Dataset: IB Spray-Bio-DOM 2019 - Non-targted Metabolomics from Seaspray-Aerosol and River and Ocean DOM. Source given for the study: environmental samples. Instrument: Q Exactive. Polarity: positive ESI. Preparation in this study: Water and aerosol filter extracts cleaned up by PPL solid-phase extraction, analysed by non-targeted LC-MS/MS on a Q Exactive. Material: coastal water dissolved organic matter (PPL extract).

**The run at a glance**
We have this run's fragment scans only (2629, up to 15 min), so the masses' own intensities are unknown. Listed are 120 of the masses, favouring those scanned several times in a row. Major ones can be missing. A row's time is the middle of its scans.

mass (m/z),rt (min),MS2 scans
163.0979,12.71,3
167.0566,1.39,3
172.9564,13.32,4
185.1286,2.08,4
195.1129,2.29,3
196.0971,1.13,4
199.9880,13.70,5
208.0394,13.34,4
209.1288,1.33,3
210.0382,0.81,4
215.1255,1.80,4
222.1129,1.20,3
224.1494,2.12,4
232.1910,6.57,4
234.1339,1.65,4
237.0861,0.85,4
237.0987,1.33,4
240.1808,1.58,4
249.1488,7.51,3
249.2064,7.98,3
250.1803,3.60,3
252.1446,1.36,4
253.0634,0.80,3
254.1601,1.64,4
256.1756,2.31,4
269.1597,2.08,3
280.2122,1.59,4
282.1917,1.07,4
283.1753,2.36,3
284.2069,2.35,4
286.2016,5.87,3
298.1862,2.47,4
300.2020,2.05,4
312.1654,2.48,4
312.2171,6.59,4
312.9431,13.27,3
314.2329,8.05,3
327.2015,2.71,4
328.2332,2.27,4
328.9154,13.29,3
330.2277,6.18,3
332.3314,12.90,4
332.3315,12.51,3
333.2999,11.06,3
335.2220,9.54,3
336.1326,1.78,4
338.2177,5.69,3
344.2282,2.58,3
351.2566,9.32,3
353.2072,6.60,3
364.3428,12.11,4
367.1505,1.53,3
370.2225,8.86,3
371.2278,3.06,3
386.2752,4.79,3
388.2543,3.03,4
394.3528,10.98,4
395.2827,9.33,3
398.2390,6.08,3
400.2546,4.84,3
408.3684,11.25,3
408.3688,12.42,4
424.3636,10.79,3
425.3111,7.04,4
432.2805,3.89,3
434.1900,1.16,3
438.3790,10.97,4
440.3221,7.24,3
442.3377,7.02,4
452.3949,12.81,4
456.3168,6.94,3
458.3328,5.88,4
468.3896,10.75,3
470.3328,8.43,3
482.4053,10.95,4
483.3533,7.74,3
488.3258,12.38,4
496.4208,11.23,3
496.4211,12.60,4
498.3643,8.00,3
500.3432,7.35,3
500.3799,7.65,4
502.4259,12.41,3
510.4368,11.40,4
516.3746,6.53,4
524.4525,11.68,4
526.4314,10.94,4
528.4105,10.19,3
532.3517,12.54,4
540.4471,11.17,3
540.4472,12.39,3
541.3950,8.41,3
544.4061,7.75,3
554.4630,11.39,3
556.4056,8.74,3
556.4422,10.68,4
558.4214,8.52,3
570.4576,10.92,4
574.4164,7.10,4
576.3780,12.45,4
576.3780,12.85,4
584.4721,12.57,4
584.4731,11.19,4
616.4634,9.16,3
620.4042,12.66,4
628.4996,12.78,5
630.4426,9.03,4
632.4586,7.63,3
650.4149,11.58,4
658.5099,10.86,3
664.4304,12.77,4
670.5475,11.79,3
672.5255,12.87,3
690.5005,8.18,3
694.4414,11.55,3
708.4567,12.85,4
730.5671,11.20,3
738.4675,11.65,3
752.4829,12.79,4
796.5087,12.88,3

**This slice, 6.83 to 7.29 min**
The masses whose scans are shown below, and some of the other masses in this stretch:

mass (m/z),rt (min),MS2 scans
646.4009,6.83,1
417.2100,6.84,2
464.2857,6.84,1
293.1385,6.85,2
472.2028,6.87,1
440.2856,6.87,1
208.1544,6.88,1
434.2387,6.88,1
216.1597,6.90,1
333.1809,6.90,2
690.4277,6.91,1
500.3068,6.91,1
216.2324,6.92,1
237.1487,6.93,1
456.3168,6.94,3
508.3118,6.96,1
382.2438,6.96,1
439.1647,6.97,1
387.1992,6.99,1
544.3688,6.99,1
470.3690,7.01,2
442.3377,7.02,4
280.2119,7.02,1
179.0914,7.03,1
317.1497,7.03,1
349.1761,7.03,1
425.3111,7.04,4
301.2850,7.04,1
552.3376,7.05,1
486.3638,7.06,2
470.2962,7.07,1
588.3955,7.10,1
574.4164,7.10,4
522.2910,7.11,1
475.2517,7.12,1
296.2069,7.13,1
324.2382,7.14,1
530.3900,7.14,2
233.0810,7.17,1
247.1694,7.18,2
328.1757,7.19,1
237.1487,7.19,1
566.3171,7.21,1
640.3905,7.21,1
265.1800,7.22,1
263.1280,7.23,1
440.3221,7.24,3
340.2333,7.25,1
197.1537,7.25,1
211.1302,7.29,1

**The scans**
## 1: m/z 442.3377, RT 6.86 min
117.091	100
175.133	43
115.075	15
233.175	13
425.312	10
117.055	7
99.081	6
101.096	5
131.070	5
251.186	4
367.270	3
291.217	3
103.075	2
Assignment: [M+NH4]+ of C21H44O8; best candidate, uncertain: PPG (7), CC(O)COC(C)COC(C)COC(C)COC(C)COC(C)COC(C)CO. Confidence 0.67. Likely class: Organooxygen compounds.
Candidates for C21H44O8 [M+NH4]+, with the chance of each:
  PPG (7), CC(O)COC(C)COC(C)COC(C)COC(C)COC(C)COC(C)CO, p=67%
  CC(O)COCC(C)OCC(C)OCC(C)OCC(C)OCC(C)OCC(C)O, p=4%
  none of these, p=29%

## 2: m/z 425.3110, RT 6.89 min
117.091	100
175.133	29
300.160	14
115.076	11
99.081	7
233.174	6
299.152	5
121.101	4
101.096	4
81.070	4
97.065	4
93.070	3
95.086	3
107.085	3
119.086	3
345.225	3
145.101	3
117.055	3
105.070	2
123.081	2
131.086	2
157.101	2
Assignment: Elutes with scan 1, and the two masses fit one molecule, C21H44O8, as [M+NH4]+ there and [M+H]+ here. [M+H]+ of C21H44O8; best candidate, uncertain: PPG (7), CC(O)COC(C)COC(C)COC(C)COC(C)COC(C)COC(C)CO. Confidence 0.63. Likely class: Organooxygen compounds.
Candidates for C21H44O8 [M+H]+, with the chance of each:
  PPG (7), CC(O)COC(C)COC(C)COC(C)COC(C)COC(C)COC(C)CO, p=63%
  none of these, p=37%

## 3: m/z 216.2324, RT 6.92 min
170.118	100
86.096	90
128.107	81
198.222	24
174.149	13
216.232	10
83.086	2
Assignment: C13H30NO+; most likely C13H29NO as [M+H]+. No structure assigned. Some main peaks are unassigned, so the spectrum may be mixed.

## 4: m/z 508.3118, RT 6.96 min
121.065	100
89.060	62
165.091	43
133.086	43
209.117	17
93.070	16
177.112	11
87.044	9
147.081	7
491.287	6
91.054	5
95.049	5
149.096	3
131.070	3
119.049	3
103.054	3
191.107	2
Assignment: Likely OCCOCCOCCOCCOCCOCCOCCOCCOCCOc1ccccc1 (C24H42O10, [M+NH4]+). Confidence 0.76. Likely class: Phenol ethers.
Candidates for C24H42O10 [M+NH4]+, with the chance of each:
  OCCOCCOCCOCCOCCOCCOCCOCCOCCOc1ccccc1, p=76%
  none of these, p=24%

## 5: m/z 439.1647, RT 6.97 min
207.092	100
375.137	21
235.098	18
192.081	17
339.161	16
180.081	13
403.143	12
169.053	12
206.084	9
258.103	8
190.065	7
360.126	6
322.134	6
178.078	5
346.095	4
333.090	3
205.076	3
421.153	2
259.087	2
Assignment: Tentatively CC(O)CCc1nc(Cl)c(CO)n1Cc1ccc(-c2ccccc2-c2nn[nH]n2)cc1 or a related isomer (C22H23ClN6O2, [M+H]+). Confidence 0.52.
Candidates for C22H23ClN6O2 [M+H]+, with the chance of each:
  CC(O)CCc1nc(Cl)c(CO)n1Cc1ccc(-c2ccccc2-c2nn[nH]n2)cc1, p=23%
  CCCC(O)c1nc(Cl)c(CO)n1Cc1ccc(-c2ccccc2-c2nn[nH]n2)cc1, p=6%
  none of these, p=71%

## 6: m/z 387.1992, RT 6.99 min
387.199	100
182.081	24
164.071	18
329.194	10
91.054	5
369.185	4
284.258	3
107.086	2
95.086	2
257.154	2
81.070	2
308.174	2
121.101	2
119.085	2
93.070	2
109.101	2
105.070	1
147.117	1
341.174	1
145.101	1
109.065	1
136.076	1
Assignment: Fragments with one fitting formula: 121.101 C9H13+, 107.086 C8H11+, 95.086 C7H11+, 91.054 C7H7+, 81.070 C6H9+.

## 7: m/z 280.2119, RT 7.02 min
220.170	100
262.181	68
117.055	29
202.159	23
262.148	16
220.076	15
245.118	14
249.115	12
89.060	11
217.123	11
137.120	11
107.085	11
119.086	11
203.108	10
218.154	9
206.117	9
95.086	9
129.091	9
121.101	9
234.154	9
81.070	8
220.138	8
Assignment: The ion is C13H30NO5+. A better scan would help confirm this. Some main peaks are unassigned, so the spectrum may be mixed.

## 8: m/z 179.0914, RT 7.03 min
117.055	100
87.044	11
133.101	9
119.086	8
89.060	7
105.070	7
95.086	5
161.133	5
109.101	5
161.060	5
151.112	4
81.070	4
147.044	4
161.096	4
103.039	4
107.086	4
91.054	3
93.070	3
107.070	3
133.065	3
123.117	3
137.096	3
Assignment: C7H15O5+; most likely C7H14O5 as [M+H]+. No structure assigned. Confidence 0.94.

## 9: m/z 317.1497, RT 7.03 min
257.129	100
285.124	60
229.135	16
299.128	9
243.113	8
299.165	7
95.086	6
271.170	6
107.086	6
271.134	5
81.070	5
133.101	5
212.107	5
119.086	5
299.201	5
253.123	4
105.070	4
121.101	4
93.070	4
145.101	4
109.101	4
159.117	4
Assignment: C17H21N2O4+; most likely C17H20N2O4 as [M+H]+. No structure assigned. Confidence 0.82.

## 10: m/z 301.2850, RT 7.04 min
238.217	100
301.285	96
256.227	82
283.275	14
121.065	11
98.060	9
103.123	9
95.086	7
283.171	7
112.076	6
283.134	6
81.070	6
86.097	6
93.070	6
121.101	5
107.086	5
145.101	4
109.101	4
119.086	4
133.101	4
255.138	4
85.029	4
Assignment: C17H37N2O2+; most likely C17H36N2O2 as [M+H]+. No structure assigned. Confidence 0.85.

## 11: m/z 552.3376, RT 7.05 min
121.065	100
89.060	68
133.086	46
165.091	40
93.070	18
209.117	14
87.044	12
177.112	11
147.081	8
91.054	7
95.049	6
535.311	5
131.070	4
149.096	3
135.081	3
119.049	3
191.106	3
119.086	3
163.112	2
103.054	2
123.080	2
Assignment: Likely OCCOCCOCCOCCOCCOCCOCCOCCOCCOCCOc1ccccc1 (C26H46O11, [M+NH4]+). Confidence 0.74.
Candidates for C26H46O11 [M+NH4]+, with the chance of each:
  OCCOCCOCCOCCOCCOCCOCCOCCOCCOCCOc1ccccc1, p=74%
  none of these, p=26%

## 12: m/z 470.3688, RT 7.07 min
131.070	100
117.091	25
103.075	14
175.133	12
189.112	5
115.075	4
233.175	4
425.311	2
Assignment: C23H52NO8+; most likely C23H48O8 as [M+NH4]+. No structure assigned. A better scan would help confirm this. Confidence 0.80.
Candidates for C23H48O8 [M+NH4]+, with the chance of each:
  CCOC(C)COC(C)COC(C)COC(C)COC(C)COC(C)COC(C)CO, p=17%
  CCOCC(C)OCC(C)OCC(C)OCC(C)OCC(C)OCC(C)OCC(C)O, p=16%
  none of these, p=67%

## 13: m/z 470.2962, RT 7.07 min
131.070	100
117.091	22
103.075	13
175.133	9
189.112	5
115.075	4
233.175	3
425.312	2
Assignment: C21H44NO10+; most likely C21H40O10 as [M+NH4]+. No structure assigned. Confidence 0.71.

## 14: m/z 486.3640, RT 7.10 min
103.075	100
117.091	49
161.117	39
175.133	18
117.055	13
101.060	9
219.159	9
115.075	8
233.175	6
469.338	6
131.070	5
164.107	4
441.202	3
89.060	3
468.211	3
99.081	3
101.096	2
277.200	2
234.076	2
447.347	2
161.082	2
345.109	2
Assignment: C23H52NO9+; most likely C23H48O9 as [M+NH4]+. No structure assigned. Confidence 0.98.

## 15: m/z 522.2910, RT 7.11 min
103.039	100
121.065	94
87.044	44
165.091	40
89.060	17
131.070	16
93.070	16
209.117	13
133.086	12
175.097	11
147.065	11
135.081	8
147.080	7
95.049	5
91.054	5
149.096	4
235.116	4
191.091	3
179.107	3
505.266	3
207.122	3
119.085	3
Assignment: C24H44NO11+; most likely C24H40O11 as [M+NH4]+. No structure assigned. Confidence 0.99. Likely class: Phenol ethers.
Candidates for C24H40O11 [M+NH4]+, with the chance of each:
  O=C(O)COCCOCCOCCOCCOCCOCCOCCOCCOc1ccccc1, p=27%
  none of these, p=73%

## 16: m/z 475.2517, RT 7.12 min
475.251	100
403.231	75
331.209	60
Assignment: Elutes with scan 13, and the two masses fit one molecule, C21H40O10, as [M+NH4]+ there and [M+Na]+ here. That would make the ion C21H40NaO10+.

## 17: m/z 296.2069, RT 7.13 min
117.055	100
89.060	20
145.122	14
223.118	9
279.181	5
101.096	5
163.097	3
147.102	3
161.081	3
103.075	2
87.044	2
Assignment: [M+NH4]+ of C13H26O6; best candidate, uncertain: methyl 2-[2-[2-(2-butoxyethoxy)ethoxy]ethoxy]acetate, CCCCOCCOCCOCCOCC(=O)OC. Confidence 0.66.
Candidates for C13H26O6 [M+NH4]+, with the chance of each:
  methyl 2-[2-[2-(2-butoxyethoxy)ethoxy]ethoxy]acetate, CCCCOCCOCCOCCOCC(=O)OC, p=66%
  none of these, p=34%

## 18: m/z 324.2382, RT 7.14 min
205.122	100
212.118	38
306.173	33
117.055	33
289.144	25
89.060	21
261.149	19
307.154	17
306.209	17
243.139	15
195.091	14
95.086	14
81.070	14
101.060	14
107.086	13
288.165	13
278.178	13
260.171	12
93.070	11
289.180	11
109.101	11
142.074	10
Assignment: The ion is C15H34NO6+. A better scan would help confirm this. Some main peaks are unassigned, so the spectrum may be mixed.

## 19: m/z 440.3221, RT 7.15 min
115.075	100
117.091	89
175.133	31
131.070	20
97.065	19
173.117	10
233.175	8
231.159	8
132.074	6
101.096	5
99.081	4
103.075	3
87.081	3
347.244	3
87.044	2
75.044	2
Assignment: C21H46NO8+; most likely C21H42O8 as [M+NH4]+. No structure assigned. Confidence 0.97. Likely class: Organooxygen compounds.
Candidates for C21H42O8 [M+NH4]+, with the chance of each:
  CC(O)COC(C)COC(C)COC(C)COC(C)COC(C)COCC1CO1 (in silico), p=13%
  none of these, p=87%

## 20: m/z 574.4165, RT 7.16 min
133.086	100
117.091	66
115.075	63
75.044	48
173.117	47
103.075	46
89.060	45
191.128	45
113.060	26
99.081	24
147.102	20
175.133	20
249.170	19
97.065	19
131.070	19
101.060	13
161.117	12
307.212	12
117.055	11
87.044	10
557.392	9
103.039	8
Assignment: C27H60NO11+; most likely C27H56O11 as [M+NH4]+. No structure assigned. Confidence 0.96.

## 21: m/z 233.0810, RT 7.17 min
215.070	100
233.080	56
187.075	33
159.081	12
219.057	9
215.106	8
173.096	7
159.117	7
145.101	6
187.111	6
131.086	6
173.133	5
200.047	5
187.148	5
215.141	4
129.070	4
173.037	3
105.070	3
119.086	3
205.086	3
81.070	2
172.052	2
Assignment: The ion is C13H13O4+. Confidence 1.00.

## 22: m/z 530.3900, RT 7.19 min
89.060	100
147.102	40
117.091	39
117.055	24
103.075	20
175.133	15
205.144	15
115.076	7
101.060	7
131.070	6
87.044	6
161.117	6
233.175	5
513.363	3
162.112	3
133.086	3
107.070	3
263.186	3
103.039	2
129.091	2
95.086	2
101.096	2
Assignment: C25H56NO10+; most likely C25H52O10 as [M+NH4]+. No structure assigned. Confidence 0.94. Likely class: Organooxygen compounds.

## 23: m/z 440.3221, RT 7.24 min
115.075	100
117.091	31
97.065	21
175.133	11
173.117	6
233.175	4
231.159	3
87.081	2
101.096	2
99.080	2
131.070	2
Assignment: C21H46NO8+; most likely C21H42O8 as [M+NH4]+. No structure assigned. Confidence 0.99.
Candidates for C21H42O8 [M+NH4]+, with the chance of each:
  CC(O)COC(C)COC(C)COC(C)COC(C)COC(C)COCC1CO1 (in silico), p=13%
  none of these, p=87%

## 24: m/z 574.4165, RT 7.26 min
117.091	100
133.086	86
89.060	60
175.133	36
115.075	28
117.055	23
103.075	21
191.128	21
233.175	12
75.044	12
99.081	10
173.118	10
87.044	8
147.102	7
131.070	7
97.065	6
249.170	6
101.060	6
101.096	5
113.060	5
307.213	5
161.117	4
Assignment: C27H60NO11+; most likely C27H56O11 as [M+NH4]+. No structure assigned. Confidence 0.97.
Candidates for C27H56O11 [M+NH4]+, with the chance of each:
  CC(CO)OCC(C)OCC(C)OCC(C)OCC(C)OCC(C)OCC(C)OCCOCCOCCO (in silico), p=10%
  none of these, p=90%

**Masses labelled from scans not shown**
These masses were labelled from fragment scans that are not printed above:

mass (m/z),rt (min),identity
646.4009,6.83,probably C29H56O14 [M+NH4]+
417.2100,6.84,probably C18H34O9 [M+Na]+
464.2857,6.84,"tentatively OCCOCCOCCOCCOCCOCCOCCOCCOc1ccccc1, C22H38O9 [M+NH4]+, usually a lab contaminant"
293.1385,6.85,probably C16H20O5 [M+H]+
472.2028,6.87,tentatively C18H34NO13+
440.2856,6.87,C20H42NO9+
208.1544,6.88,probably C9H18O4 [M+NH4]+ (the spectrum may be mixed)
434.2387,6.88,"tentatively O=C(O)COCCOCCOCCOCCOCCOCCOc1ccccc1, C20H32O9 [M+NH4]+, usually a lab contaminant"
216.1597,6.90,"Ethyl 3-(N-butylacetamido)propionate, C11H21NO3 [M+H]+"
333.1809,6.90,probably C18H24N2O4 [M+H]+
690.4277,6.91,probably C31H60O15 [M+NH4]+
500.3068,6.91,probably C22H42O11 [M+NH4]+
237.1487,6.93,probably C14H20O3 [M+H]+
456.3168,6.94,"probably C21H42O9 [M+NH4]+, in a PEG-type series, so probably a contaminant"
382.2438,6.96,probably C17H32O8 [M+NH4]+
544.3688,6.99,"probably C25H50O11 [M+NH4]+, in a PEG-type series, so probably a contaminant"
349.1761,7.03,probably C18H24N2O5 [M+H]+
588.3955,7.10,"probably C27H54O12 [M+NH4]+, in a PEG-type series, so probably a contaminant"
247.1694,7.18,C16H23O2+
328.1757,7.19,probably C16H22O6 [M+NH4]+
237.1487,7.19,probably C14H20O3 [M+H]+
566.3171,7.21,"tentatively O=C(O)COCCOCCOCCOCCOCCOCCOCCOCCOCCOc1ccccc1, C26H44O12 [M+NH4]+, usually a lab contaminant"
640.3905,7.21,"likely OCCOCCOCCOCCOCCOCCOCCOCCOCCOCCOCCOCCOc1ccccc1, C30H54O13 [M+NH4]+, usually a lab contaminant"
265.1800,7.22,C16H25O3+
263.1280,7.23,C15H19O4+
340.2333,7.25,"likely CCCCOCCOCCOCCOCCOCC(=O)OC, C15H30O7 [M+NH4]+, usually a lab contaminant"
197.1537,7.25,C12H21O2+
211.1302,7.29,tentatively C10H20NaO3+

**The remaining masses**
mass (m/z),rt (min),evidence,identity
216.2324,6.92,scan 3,probably C13H29NO [M+H]+ (the spectrum may be mixed)
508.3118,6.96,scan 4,"likely OCCOCCOCCOCCOCCOCCOCCOCCOCCOc1ccccc1, C24H42O10 [M+NH4]+, usually a lab contaminant"
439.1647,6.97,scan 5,"tentatively CC(O)CCc1nc(Cl)c(CO)n1Cc1ccc(-c2ccccc2-c2nn[nH]n2)cc1 or an isomer, C22H23ClN6O2 [M+H]+"
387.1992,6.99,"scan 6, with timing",probably [M+Na]+ of the molecule that gives 382.2438 (C17H32O8)
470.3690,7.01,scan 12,probably C23H48O8 [M+NH4]+
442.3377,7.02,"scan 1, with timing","probably [M+NH4]+ of the molecule that gives 425.3111 (tentatively PPG (7)), usually a lab contaminant"
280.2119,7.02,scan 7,probably C13H30NO5+ (the spectrum may be mixed)
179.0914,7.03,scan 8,probably C7H14O5 [M+H]+
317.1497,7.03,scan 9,probably C17H20N2O4 [M+H]+
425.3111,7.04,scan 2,"tentatively PPG (7), C21H44O8 [M+H]+, usually a lab contaminant"
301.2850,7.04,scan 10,probably C17H36N2O2 [M+H]+
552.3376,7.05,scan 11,"likely OCCOCCOCCOCCOCCOCCOCCOCCOCCOCCOc1ccccc1, C26H46O11 [M+NH4]+, usually a lab contaminant"
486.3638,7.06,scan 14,"probably C23H48O9 [M+NH4]+, in a PEG-type series, so probably a contaminant"
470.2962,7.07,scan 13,probably C21H40O10 [M+NH4]+
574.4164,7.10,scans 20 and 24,"probably C27H56O11 [M+NH4]+, in a PEG-type series, so probably a contaminant"
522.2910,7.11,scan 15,probably C24H40O11 [M+NH4]+
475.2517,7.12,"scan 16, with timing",probably [M+Na]+ of the molecule that gives 470.2962 (C21H40O10)
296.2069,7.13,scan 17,"tentatively methyl 2-[2-[2-(2-butoxyethoxy)ethoxy]ethoxy]acetate, C13H26O6 [M+NH4]+, usually a lab contaminant"
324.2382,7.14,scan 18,probably C15H34NO6+ (the spectrum may be mixed)
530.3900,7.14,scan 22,"probably C25H52O10 [M+NH4]+, in a PEG-type series, so probably a contaminant"
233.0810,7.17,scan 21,C13H13O4+
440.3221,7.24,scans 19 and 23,probably C21H42O8 [M+NH4]+

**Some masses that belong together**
- At 6.96 min, 2 masses probably come from one molecule, C17H32O8: 382.2438 [M+NH4]+ and 387.1992 [M+Na]+.
- At 7.04 min, 2 masses probably come from one molecule, tentatively PPG (7) (C21H44O8), usually a lab contaminant: 425.3111 [M+H]+ and 442.3377 [M+NH4]+.
- At 7.07 min, 2 masses probably come from one molecule, C21H40O10: 470.2962 [M+NH4]+ and 475.2517 [M+Na]+.